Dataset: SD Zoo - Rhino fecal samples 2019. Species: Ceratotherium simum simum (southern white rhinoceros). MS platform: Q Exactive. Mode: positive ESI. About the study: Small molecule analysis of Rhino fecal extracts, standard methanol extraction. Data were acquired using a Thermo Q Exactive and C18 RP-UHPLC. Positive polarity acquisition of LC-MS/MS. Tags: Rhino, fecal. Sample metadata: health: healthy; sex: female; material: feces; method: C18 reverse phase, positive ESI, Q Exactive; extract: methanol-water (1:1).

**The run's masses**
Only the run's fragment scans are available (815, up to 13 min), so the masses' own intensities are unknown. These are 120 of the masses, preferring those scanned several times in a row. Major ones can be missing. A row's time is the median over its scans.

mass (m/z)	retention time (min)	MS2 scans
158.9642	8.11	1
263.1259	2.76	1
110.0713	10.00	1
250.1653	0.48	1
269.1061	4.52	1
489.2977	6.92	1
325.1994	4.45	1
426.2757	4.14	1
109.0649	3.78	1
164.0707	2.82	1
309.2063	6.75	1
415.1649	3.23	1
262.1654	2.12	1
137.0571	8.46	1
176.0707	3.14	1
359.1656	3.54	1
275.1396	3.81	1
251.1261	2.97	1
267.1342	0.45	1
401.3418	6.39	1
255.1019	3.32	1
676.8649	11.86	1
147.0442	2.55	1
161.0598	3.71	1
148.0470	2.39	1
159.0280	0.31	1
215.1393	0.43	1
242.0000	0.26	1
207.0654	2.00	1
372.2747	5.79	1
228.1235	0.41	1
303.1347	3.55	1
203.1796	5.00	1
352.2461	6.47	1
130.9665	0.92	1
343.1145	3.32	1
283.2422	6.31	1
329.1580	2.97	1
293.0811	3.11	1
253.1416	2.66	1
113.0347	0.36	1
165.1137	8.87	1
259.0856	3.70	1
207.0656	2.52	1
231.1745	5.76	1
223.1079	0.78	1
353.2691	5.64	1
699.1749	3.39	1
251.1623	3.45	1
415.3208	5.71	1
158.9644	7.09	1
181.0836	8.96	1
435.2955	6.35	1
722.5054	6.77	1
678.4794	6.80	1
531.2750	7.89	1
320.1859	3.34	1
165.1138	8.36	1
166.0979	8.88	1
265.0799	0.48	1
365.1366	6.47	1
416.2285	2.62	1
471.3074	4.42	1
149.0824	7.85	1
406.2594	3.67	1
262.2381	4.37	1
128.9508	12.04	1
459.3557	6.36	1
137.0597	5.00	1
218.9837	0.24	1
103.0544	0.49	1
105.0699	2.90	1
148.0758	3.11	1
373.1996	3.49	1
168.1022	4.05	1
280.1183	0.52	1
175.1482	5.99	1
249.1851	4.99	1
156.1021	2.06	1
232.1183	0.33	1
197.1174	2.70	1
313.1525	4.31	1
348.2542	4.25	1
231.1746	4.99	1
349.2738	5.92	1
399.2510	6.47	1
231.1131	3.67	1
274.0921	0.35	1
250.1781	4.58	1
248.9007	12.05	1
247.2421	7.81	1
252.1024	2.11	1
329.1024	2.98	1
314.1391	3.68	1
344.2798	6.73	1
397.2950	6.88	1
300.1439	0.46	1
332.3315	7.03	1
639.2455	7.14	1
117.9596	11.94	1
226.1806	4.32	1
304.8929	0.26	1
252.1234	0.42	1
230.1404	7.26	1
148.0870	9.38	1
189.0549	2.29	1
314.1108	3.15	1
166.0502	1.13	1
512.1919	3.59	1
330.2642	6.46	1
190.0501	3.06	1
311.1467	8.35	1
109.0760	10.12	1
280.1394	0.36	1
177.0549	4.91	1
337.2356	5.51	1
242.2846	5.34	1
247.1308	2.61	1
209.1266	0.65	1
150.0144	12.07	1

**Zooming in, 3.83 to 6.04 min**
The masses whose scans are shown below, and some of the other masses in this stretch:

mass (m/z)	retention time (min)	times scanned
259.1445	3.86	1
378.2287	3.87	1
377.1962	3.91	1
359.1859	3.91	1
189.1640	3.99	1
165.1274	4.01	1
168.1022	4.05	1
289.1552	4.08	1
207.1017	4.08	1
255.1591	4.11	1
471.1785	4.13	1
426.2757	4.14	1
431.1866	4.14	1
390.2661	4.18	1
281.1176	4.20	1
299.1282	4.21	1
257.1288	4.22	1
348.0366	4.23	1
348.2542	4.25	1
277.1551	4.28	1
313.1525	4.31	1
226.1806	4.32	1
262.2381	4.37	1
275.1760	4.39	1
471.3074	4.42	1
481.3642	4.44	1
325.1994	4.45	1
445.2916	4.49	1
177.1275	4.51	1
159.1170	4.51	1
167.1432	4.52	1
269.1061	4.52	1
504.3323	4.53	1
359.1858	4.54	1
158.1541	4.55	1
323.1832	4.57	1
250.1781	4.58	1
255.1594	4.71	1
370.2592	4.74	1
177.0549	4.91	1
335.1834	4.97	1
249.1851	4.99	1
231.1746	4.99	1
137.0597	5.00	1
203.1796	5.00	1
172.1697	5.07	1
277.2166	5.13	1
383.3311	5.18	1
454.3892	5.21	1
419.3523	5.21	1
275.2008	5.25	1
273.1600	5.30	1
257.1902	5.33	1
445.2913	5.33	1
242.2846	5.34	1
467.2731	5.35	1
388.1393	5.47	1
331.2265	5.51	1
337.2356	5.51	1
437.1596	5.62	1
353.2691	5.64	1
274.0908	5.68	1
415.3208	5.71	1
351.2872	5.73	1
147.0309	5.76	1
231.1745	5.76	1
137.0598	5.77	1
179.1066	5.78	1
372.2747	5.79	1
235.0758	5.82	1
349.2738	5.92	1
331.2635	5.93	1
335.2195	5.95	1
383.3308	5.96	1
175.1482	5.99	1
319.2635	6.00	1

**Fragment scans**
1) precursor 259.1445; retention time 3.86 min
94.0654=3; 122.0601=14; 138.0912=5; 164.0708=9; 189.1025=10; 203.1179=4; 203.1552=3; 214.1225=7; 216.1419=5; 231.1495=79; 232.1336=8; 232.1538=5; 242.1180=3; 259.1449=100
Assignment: Ion formula C15H19N2O2+; adduct and structure open.
Assigned peaks: 122.0601 = C7H8NO+; 138.0912 = C8H12NO+; 164.0708 = C9H10NO2+ (loss of C6H9N); 189.1025 = C11H13N2O+ (loss of C4H6O); 203.1179 = C12H15N2O+ (loss of C3H4O); 203.1552 = C13H19N2+ (loss of C2O2); 214.1225 = C14H16NO+ (loss of CH3NO); 231.1495 = C14H19N2O+ (loss of CO); 232.1336 = C14H18NO2+ (loss of HCN); 259.1449 = precursor

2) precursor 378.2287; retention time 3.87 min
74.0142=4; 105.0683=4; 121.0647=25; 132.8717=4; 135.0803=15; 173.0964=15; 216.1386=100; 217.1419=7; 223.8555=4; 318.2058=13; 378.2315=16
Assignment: Low-mass fragments fit 135.0803 C9H11O+, 121.0647 C8H9O+. Candidate ion formulas, none certain: C21H32NO5+ 0.38. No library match.

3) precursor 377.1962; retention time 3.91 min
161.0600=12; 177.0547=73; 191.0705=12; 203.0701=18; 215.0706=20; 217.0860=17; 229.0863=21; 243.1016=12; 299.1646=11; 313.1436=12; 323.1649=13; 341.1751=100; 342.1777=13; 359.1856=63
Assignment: C21H29O6+; most likely C21H28O6 as [M+H]+. No structure assigned.
Assigned peaks: 161.0600 = C10H9O2+; 177.0547 = C10H9O3+; 191.0705 = C11H11O3+; 203.0701 = C12H11O3+; 215.0706 = C13H11O3+; 217.0860 = C13H13O3+; 229.0863 = C14H13O3+; 243.1016 = C15H15O3+; 299.1646 = C19H23O3+ (loss of C2H6O3); 313.1436 = C19H21O4+; 323.1649 = C21H23O3+ (loss of 3 H2O); 341.1751 = C21H25O4+ (loss of 2 H2O); 359.1856 = C21H27O5+ (loss of H2O)

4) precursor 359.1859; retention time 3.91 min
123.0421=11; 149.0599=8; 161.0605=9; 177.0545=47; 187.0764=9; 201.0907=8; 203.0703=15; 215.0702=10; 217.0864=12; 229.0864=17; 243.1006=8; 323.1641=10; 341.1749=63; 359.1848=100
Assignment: Appears at about the same time as scan 3, and together they fit one molecule, C21H28O6, as [M+H]+ there and [M+H-H2O]+ here. That would make the ion C21H27O5+.
Assigned peaks: 149.0599 = C9H9O2+; 161.0605 = C10H9O2+; 177.0545 = C10H9O3+; 187.0764 = C12H11O2+; 201.0907 = C13H13O2+; 203.0703 = C12H11O3+; 215.0702 = C13H11O3+; 217.0864 = C13H13O3+; 229.0864 = C14H13O3+; 323.1641 = C21H23O3+ (loss of 2 H2O); 341.1749 = C21H25O4+ (loss of H2O); 359.1848 = precursor

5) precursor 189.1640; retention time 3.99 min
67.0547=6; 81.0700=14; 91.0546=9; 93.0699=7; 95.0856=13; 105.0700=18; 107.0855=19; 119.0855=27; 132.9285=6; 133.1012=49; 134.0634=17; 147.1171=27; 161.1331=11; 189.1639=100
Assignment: Ion formula C14H21+; adduct and structure open.
Assigned peaks: 67.0547 = C5H7+; 81.0700 = C6H9+; 91.0546 = C7H7+ (loss of C7H14); 93.0699 = C7H9+ (loss of C7H12); 95.0856 = C7H11+ (loss of C7H10); 105.0700 = C8H9+ (loss of C6H12); 107.0855 = C8H11+ (loss of C6H10); 119.0855 = C9H11+ (loss of C5H10); 133.1012 = C10H13+ (loss of C4H8); 147.1171 = C11H15+ (loss of C3H6); 161.1331 = C12H17+ (loss of C2H4); 189.1639 = precursor

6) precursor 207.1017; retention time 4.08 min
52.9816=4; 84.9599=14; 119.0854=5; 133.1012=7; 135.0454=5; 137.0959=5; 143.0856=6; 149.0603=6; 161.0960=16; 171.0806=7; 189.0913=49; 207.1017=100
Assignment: Ion formula C12H15O3+; adduct and structure open.
Assigned peaks: 119.0854 = C9H11+ (loss of C3H4O3); 133.1012 = C10H13+ (loss of C2H2O3); 137.0959 = C9H13O+ (loss of C3H2O2); 143.0856 = C11H11+ (loss of CH2O2 + H2O); 149.0603 = C9H9O2+ (loss of C3H6O); 161.0960 = C11H13O+ (loss of CH2O2); 171.0806 = C12H11O+ (loss of 2 H2O); 189.0913 = C12H13O2+ (loss of H2O); 207.1017 = precursor
Candidates for C12H14O3 [M+H]+, with the chance of each: 0.26 CC12CCC(=O)C1C1(C=CC(=O)O1)CC2; 0.03 9-butylidene-8,10-dioxatricyclo[4.3.1.01,6]dec-4-en-7-one, CCCC=C1OC(=O)C23C=CCCC12O3; 0.03 CCCC=C1OC(=O)C2=C1CCC1OC21; 0.68 other

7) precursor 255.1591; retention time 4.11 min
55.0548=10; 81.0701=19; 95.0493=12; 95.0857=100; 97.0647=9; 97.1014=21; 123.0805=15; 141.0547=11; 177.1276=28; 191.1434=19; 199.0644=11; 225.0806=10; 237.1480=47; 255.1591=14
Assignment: Ion formula C14H23O4+; adduct and structure open.
Assigned peaks: 55.0548 = C4H7+; 81.0701 = C6H9+; 95.0493 = C6H7O+; 95.0857 = C7H11+; 97.0647 = C6H9O+; 97.1014 = C7H13+; 123.0805 = C8H11O+; 141.0547 = C7H9O3+; 177.1276 = C12H17O+ (loss of C2H6O3); 191.1434 = C13H19O+ (loss of CH2O2 + H2O); 237.1480 = C14H21O3+ (loss of H2O); 255.1591 = precursor

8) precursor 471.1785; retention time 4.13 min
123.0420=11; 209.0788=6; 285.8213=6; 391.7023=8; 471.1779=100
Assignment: C27H28NaO6+; most likely C27H28O6 as [M+Na]+. No structure assigned. Another ion of the same compound would help confirm this.
Assigned peaks: 123.0420 = C5H8NaO2+; 209.0788 = C9H14NaO4+; 471.1779 = precursor

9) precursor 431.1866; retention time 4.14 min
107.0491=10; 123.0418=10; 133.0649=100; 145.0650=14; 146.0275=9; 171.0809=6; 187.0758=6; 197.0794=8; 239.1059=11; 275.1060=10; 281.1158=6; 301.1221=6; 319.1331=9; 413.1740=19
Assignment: Ion formula C27H27O5+; adduct and structure open.
Assigned peaks: 107.0491 = C7H7O+; 133.0649 = C9H9O+; 145.0650 = C10H9O+; 171.0809 = C12H11O+; 187.0758 = C12H11O2+; 301.1221 = C21H17O2+; 319.1331 = C21H19O3+

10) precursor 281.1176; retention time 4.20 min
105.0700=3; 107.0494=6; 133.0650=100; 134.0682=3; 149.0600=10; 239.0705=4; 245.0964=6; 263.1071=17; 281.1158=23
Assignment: Ion formula C18H17O3+; adduct and structure open. Class: Furanoid lignans.
Assigned peaks: 107.0494 = C7H7O+; 133.0650 = C9H9O+; 149.0600 = C9H9O2+; 245.0964 = C18H13O+ (loss of 2 H2O); 263.1071 = C18H15O2+ (loss of H2O); 281.1158 = precursor

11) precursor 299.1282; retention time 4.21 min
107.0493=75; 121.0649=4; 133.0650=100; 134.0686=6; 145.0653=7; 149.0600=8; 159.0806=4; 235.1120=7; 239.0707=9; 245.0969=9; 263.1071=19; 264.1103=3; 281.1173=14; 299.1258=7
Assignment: [M+H]+ of Enterolactone (C18H18O4); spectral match. O=C1OCC(Cc2cccc(O)c2)C1Cc1cccc(O)c1 Isomers are not excluded. Compound class: Furanoid lignans.
Assigned peaks: 107.0493 = C7H7O+ from *Cc1cccc(O)c1; 121.0649 = C8H9O+; 133.0650 = C9H9O+; 145.0653 = C10H9O+; 149.0600 = C9H9O2+; 159.0806 = C11H11O+; 235.1120 = C17H15O+ (loss of CH2O2 + H2O); 245.0969 = C18H13O+ (loss of 3 H2O); 263.1071 = C18H15O2+ (loss of 2 H2O); 281.1173 = C18H17O3+ (loss of H2O); 299.1258 = precursor

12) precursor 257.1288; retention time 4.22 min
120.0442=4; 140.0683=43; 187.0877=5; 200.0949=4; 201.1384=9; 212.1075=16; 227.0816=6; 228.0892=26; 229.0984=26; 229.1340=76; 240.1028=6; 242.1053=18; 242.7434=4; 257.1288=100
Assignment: Ion formula C15H17N2O2+; adduct and structure open.
Assigned peaks: 120.0442 = C7H6NO+; 187.0877 = C11H11N2O+ (loss of C4H6O); 201.1384 = C13H17N2+ (loss of C2O2); 212.1075 = C14H14NO+ (loss of CH3NO); 227.0816 = C13H11N2O2+ (loss of C2H6); 228.0892 = C13H12N2O2+•; 229.0984 = C13H13N2O2+ (loss of C2H4); 229.1340 = C14H17N2O+ (loss of CO); 240.1028 = C15H14NO2+ (loss of NH3); 242.1053 = C14H14N2O2+•; 257.1288 = precursor

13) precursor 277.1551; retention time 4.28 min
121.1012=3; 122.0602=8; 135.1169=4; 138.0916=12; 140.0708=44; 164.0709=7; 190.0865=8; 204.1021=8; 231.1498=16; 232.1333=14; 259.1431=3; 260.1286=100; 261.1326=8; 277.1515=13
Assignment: Ion formula C15H21N2O3+; adduct and structure open.
Assigned peaks: 122.0602 = C7H8NO+; 138.0916 = C8H12NO+; 140.0708 = C7H10NO2+; 164.0709 = C9H10NO2+; 190.0865 = C11H12NO2+ (loss of C4H9NO); 204.1021 = C12H14NO2+ (loss of C3H7NO); 231.1498 = C14H19N2O+ (loss of CH2O2); 232.1333 = C14H18NO2+ (loss of CH3NO); 260.1286 = C15H18NO3+ (loss of NH3)

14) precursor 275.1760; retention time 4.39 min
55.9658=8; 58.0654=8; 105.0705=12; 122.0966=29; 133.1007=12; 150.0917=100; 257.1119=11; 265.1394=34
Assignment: Low-mass fragments fit 150.0917 C9H12NO+, 122.0966 C8H12N+, 105.0705 C8H9+, 58.0654 C3H8N+. No confident formula. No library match.

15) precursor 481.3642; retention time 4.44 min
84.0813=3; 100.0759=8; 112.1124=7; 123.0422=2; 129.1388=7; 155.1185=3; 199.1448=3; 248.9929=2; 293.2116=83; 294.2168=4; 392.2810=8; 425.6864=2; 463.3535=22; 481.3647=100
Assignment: Tentative composition C27H49N2O5+.
Assigned peaks: 100.0759 = C5H10NO+; 112.1124 = C7H14N+; 129.1388 = C7H17N2+; 199.1448 = C10H19N2O2+; 293.2116 = C18H29O3+; 392.2810 = C23H38NO4+ (loss of C4H11NO); 463.3535 = C27H47N2O4+ (loss of H2O); 481.3647 = precursor

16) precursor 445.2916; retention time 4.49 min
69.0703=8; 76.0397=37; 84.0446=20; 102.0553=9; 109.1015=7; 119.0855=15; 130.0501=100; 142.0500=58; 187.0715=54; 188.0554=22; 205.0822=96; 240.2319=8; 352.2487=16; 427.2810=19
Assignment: C22H41N2O7+; most likely C22H40N2O7 as [M+H]+. No structure assigned. Class: Carboxylic acids and derivatives.
Assigned peaks: 69.0703 = C5H9+; 76.0397 = C2H6NO2+; 84.0446 = C4H6NO+; 102.0553 = C4H8NO2+; 109.1015 = C8H13+; 119.0855 = C9H11+; 130.0501 = C5H8NO3+; 142.0500 = C6H8NO3+; 187.0715 = C7H11N2O4+; 188.0554 = C7H10NO5+; 205.0822 = C7H13N2O5+; 240.2319 = C15H30NO+; 352.2487 = C20H34NO4+ (loss of C2H7NO3); 427.2810 = C22H39N2O6+ (loss of H2O)

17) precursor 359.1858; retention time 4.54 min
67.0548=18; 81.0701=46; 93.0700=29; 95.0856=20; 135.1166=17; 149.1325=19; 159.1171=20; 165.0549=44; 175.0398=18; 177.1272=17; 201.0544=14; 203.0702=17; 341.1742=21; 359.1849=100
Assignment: Ion formula C21H27O5+; adduct and structure open.
Assigned peaks: 67.0548 = C5H7+; 81.0701 = C6H9+; 93.0700 = C7H9+; 95.0856 = C7H11+; 135.1166 = C10H15+; 149.1325 = C11H17+; 159.1171 = C12H15+; 165.0549 = C9H9O3+; 175.0398 = C10H7O3+; 177.1272 = C12H17O+; 201.0544 = C12H9O3+; 203.0702 = C12H11O3+; 359.1849 = precursor

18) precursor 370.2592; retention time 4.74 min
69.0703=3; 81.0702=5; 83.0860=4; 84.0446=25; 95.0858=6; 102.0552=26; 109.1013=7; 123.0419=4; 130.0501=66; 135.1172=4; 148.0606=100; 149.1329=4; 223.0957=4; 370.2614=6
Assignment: C20H36NO5+; most likely C20H35NO5 as [M+H]+. No structure assigned. Class: Carboxylic acids and derivatives.
Assigned peaks: 81.0702 = C6H9+; 84.0446 = C4H6NO+; 95.0858 = C7H11+; 102.0552 = C4H8NO2+; 109.1013 = C8H13+; 130.0501 = C5H8NO3+; 135.1172 = C10H15+; 148.0606 = C5H10NO4+; 370.2614 = precursor

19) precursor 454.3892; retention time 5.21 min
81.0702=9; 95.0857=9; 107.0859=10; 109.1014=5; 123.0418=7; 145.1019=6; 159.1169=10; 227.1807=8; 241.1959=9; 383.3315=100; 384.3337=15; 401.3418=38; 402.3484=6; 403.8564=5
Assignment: [M+NH4]+ of C27H48O4; probably 5beta-cholestane-3alpha,7alpha,12alpha,26-tetrol, CC(CO)CCCC(C)C1CCC2C3C(O)CC4CC(O)CCC4(C)C3CC(O)C12C or a near isomer. Class: Steroids and steroid derivatives.
Assigned peaks: 81.0702 = C6H9+; 95.0857 = C7H11+; 107.0859 = C8H11+; 109.1014 = C8H13+; 145.1019 = C11H13+; 159.1169 = C12H15+; 227.1807 = C17H23+; 241.1959 = C18H25+; 383.3315 = C27H43O+; 401.3418 = C27H45O2+ (loss of 2 H2O + NH3)
Candidates for C27H48O4 [M+NH4]+, with the chance of each: 0.20 5beta-cholestane-3alpha,7alpha,12alpha,26-tetrol, CC(CO)CCCC(C)C1CCC2C3C(O)CC4CC(O)CCC4(C)C3CC(O)C12C; 0.05 5beta-Cholestane-3alpha,7alpha,12alpha,23-tetrol, CC(C)CC(O)CC(C)C1CCC2C3C(O)CC4CC(O)CCC4(C)C3CC(O)C12C; 0.04 Cholestane-3,7,12,25-tetrol, CC(CCCC(C)(C)O)C1CCC2C3C(O)CC4CC(O)CCC4(C)C3CC(O)C12C; 0.04 5alpha-Cholestane-3alpha,7alpha,16alpha,26-tetrol, CC(CO)CCCC(C)C1C(O)CC2C3C(O)CC4CC(O)CCC4(C)C3CCC21C; 0.03 5beta-cholestane-3alpha,7alpha,12alpha,24-tetrol, CC(C)C(O)CCC(C)C1CCC2C3C(O)CC4CC(O)CCC4(C)C3CC(O)C12C; 0.64 other

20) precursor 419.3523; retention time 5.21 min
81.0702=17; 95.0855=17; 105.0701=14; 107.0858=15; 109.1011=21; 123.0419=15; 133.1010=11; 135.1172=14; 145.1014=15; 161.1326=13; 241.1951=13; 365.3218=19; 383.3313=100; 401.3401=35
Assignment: Elutes with scan 19, and the two masses fit one molecule, C27H48O4, as [M+NH4]+ there and [M+H-H2O]+ here. That would make the ion C27H47O3+.
Assigned peaks: 81.0702 = C6H9+; 95.0855 = C7H11+; 105.0701 = C8H9+; 107.0858 = C8H11+; 109.1011 = C8H13+; 133.1010 = C10H13+; 135.1172 = C10H15+; 145.1014 = C11H13+; 161.1326 = C12H17+; 365.3218 = C27H41+ (loss of 3 H2O); 383.3313 = C27H43O+ (loss of 2 H2O)
Candidates for C27H46O3 [M+H]+, with the chance of each: 0.27 cholest-5-ene-3beta,7alpha,26-triol, CC(CO)CCCC(C)C1CCC2C3C(O)C=C4CC(O)CCC4(C)C3CCC12C; 0.06 CC(CO)CCCC(C)C1CC(O)C2=C3CCC4CC(O)CCC4(C)C3CCC21C; 0.05 CC(CCCC(C)(C)O)C1CCC2C(=CC=C3CC(O)C(C)C(O)C3)CCCC21C; 0.62 other

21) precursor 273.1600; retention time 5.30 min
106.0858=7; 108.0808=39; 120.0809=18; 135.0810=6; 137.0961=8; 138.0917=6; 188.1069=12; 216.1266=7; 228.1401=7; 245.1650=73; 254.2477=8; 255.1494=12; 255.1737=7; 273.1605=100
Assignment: C16H21N2O2+; most likely C16H20N2O2 as [M+H]+. No structure assigned.
Assigned peaks: 106.0858 = C4H12NO2+; 108.0808 = C7H10N+; 120.0809 = C8H10N+; 135.0810 = C9H11O+; 137.0961 = C9H13O+; 138.0917 = C8H12NO+; 188.1069 = C12H14NO+ (loss of C4H7NO); 245.1650 = C15H21N2O+ (loss of CO); 255.1494 = C16H19N2O+ (loss of H2O); 273.1605 = precursor
Candidates for C16H20N2O2 [M+H]+, with the chance of each: 0.07 CCc1c(C=O)[nH]c(C=C2NC(=O)C(C)=C2C)c1CC; 0.07 CCC1=C(C)C(=O)NC1=Cc1[nH]c(C=O)c(CC)c1C; 0.03 CCc1c(C=O)[nH]c(-c2[nH]c(C=O)c(CC)c2C)c1C; 0.83 other

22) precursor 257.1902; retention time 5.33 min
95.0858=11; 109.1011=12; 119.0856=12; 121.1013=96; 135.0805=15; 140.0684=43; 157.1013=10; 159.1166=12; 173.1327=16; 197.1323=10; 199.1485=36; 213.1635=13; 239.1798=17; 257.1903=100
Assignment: Ion formula C18H25O+; adduct and structure open. Class: Prenol lipids.
Assigned peaks: 95.0858 = C7H11+; 109.1011 = C8H13+; 119.0856 = C9H11+; 121.1013 = C9H13+; 135.0805 = C9H11O+; 157.1013 = C12H13+; 159.1166 = C12H15+ (loss of C6H10O); 173.1327 = C13H17+ (loss of C5H8O); 197.1323 = C15H17+ (loss of C3H8O); 199.1485 = C15H19+ (loss of C3H6O); 213.1635 = C16H21+ (loss of C2H4O); 239.1798 = C18H23+ (loss of H2O); 257.1903 = precursor
Candidates for C18H26O2 [M+H-H2O]+, with the chance of each: 0.15 CC(=O)C=CC=C(C)C=CC1=C(C)C(O)CCC1(C)C; 0.11 CC(=O)C=CC=C(C)C=CC1C(C)=CC(O)CC1(C)C; 0.74 other

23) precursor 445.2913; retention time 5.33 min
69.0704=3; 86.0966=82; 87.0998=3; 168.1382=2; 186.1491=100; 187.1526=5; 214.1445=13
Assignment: [M+H]+ of C22H40N2O7; best candidate, uncertain: Subenniatin A, CC(C)C(O)C(=O)N(C)C(C(=O)OC(C(=O)N(C)C(C(=O)O)C(C)C)C(C)C)C(C)C.
Assigned peaks: 86.0966 = C5H12N+; 186.1491 = C10H20NO2+; 214.1445 = C11H20NO3+
Candidates for C22H40N2O7 [M+H]+, with the chance of each: 0.55 Subenniatin A, CC(C)C(O)C(=O)N(C)C(C(=O)OC(C(=O)N(C)C(C(=O)O)C(C)C)C(C)C)C(C)C; 0.45 other

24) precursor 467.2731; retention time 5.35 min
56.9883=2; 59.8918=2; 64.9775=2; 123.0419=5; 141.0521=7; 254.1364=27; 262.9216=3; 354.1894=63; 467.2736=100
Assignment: Elutes with scan 23, and the two masses fit one molecule, C22H40N2O7, as [M+H]+ there and [M+Na]+ here. Going by this scan only: Candidate ion formulas, none certain: C22H40N2NaO7+ 0.39. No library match.

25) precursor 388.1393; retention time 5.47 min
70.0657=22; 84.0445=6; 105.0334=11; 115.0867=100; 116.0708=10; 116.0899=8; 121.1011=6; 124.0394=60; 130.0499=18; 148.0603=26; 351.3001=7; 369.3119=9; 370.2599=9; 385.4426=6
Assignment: Low-mass fragments fit 148.0603 C5H10NO4+, 130.0499 C5H8NO3+, 124.0394 C6H6NO2+, 121.1011 C9H13+, 116.0708 C5H10NO2+, 115.0867 C5H11N2O+, 105.0334 C7H5O+, 84.0445 C4H6NO+, 70.0657 C4H8N+. No confident formula. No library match.

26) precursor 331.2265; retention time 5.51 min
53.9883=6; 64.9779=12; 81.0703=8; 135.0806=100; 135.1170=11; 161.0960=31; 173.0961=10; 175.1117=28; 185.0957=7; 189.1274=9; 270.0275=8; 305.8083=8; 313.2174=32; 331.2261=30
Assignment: Tentative composition C21H31O3+.
Assigned peaks: 81.0703 = C6H9+; 135.0806 = C9H11O+; 135.1170 = C10H15+; 161.0960 = C11H13O+; 173.0961 = C12H13O+; 175.1117 = C12H15O+; 185.0957 = C13H13O+; 189.1274 = C13H17O+; 313.2174 = C21H29O2+ (loss of H2O); 331.2261 = precursor

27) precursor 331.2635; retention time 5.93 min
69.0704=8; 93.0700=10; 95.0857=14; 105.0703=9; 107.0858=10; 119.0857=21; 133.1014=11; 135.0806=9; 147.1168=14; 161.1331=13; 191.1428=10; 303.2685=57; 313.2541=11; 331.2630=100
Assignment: Ion formula C22H35O2+; adduct and structure open.
Assigned peaks: 69.0704 = C5H9+; 93.0700 = C7H9+; 95.0857 = C7H11+; 105.0703 = C8H9+; 107.0858 = C8H11+; 119.0857 = C9H11+; 133.1014 = C10H13+; 135.0806 = C9H11O+; 147.1168 = C11H15+; 161.1331 = C12H17+; 191.1428 = C13H19O+; 303.2685 = C21H35O+ (loss of CO); 313.2541 = C22H33O+ (loss of H2O); 331.2630 = precursor

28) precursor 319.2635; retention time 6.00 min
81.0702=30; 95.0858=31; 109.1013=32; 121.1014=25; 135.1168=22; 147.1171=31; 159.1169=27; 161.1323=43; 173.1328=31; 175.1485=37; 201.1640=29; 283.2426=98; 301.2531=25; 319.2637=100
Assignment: [M+H]+ of C21H34O2; a weak lead is 3alpha-hydroxy-5alpha-pregnan-20-one, CC(=O)C1CCC2C3CCC4CC(O)CCC4(C)C3CCC12C or something close to it. Class: Steroids and steroid derivatives.
Assigned peaks: 81.0702 = C6H9+; 95.0858 = C7H11+; 109.1013 = C8H13+; 121.1014 = C9H13+; 135.1168 = C10H15+; 147.1171 = C11H15+; 159.1169 = C12H15+; 161.1323 = C12H17+; 173.1328 = C13H17+; 175.1485 = C13H19+; 201.1640 = C15H21+; 283.2426 = C21H31+ (loss of 2 H2O); 301.2531 = C21H33O+ (loss of H2O); 319.2637 = precursor
Candidates for C21H34O2 [M+H]+, with the chance of each: 0.32 3alpha-hydroxy-5alpha-pregnan-20-one, CC(=O)C1CCC2C3CCC4CC(O)CCC4(C)C3CCC12C; 0.06 CC(=O)C1CCC2C3CCC4CC(C)(O)CCC4C3CCC12C; 0.04 CC(=O)C1CCC2C3CCC4(C)CC(O)CCC4C3CCC12C; 0.03 CC=C1CCC2C3CCC4CC(O)CCC4(C)C3C(O)CC12C; 0.55 other

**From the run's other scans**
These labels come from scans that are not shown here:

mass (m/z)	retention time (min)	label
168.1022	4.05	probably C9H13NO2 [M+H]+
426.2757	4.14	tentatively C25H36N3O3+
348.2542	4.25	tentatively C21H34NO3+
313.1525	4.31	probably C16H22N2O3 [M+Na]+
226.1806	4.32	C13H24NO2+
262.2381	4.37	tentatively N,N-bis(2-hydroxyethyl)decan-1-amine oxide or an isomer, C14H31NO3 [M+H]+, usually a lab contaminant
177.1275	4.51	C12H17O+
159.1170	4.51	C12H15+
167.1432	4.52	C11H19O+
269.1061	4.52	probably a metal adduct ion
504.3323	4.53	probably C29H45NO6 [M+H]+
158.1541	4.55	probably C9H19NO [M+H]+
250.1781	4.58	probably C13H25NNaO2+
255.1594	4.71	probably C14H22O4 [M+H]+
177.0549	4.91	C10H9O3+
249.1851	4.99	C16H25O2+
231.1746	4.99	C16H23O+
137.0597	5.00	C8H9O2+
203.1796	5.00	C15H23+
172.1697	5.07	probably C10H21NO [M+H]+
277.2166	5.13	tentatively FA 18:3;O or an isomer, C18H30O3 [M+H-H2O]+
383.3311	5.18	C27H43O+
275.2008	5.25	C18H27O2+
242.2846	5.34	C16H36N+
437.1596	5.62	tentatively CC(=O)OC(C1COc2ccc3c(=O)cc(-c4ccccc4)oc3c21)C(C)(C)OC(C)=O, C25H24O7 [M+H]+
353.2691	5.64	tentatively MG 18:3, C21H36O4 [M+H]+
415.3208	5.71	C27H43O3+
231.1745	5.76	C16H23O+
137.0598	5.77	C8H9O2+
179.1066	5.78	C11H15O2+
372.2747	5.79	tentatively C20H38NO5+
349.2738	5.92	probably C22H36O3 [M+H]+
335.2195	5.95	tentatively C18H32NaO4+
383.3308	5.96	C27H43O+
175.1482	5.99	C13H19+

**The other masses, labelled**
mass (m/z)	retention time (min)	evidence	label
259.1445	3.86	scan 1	C15H19N2O2+
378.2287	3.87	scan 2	unknown
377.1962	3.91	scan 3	probably C21H28O6 [M+H]+
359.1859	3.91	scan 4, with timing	probably [M+H-H2O]+ of the molecule that gives 377.1962 (C21H28O6)
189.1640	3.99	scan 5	C14H21+
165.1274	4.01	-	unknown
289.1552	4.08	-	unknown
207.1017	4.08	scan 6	C12H15O3+
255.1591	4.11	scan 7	C14H23O4+
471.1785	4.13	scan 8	probably C27H28O6 [M+Na]+
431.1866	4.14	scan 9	C27H27O5+
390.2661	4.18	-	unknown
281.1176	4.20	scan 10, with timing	probably [M+H-H2O]+ of the molecule that gives 299.1282 (putatively Enterolactone)
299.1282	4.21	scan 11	putatively Enterolactone, C18H18O4 [M+H]+
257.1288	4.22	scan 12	C15H17N2O2+
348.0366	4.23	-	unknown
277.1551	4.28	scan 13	C15H21N2O3+
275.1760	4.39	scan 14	unknown
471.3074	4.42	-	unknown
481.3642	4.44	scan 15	tentatively C27H49N2O5+
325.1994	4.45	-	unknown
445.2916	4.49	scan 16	probably C22H40N2O7 [M+H]+
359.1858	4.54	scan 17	C21H27O5+
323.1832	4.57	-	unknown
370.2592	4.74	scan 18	probably C20H35NO5 [M+H]+
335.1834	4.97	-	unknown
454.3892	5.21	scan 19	likely 5beta-cholestane-3alpha,7alpha,12alpha,26-tetrol or an isomer, C27H48O4 [M+NH4]+
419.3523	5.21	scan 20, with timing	probably [M+H-H2O]+ of the molecule that gives 454.3892 (C27H48O4)
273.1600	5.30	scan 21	probably C16H20N2O2 [M+H]+
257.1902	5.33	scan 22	C18H25O+
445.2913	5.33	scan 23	tentatively Subenniatin A, C22H40N2O7 [M+H]+
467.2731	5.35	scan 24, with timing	probably [M+Na]+ of the molecule that gives 445.2913 (tentatively Subenniatin A)
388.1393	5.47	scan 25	unknown
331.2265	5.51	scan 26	tentatively C21H31O3+
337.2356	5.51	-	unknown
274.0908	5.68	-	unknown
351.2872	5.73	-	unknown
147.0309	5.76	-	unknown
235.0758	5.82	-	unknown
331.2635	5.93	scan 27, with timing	probably [M+H-H2O]+ of the molecule that gives 349.2738 (C22H36O3)
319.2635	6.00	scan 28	tentatively 3alpha-hydroxy-5alpha-pregnan-20-one or an isomer, C21H34O2 [M+H]+

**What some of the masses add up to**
- At 3.91 min, 2 masses probably come from one molecule, C21H28O6: 377.1962 [M+H]+ and 359.1859 [M+H-H2O]+.
- At 4.21 min, 2 masses probably come from one molecule, putatively Enterolactone (C18H18O4): 299.1282 [M+H]+ and 281.1176 [M+H-H2O]+.
- At 5.21 min, 2 masses probably come from one molecule, likely 5beta-cholestane-3alpha,7alpha,12alpha,26-tetrol or an isomer (C27H48O4): 454.3892 [M+NH4]+ and 419.3523 [M+H-H2O]+.
- At 5.33 min, 2 masses probably come from one molecule, tentatively Subenniatin A (C22H40N2O7): 445.2913 [M+H]+ and 467.2731 [M+Na]+.
- At 5.92 min, 2 masses probably come from one molecule, C22H36O3: 349.2738 [M+H]+ and 331.2635 [M+H-H2O]+.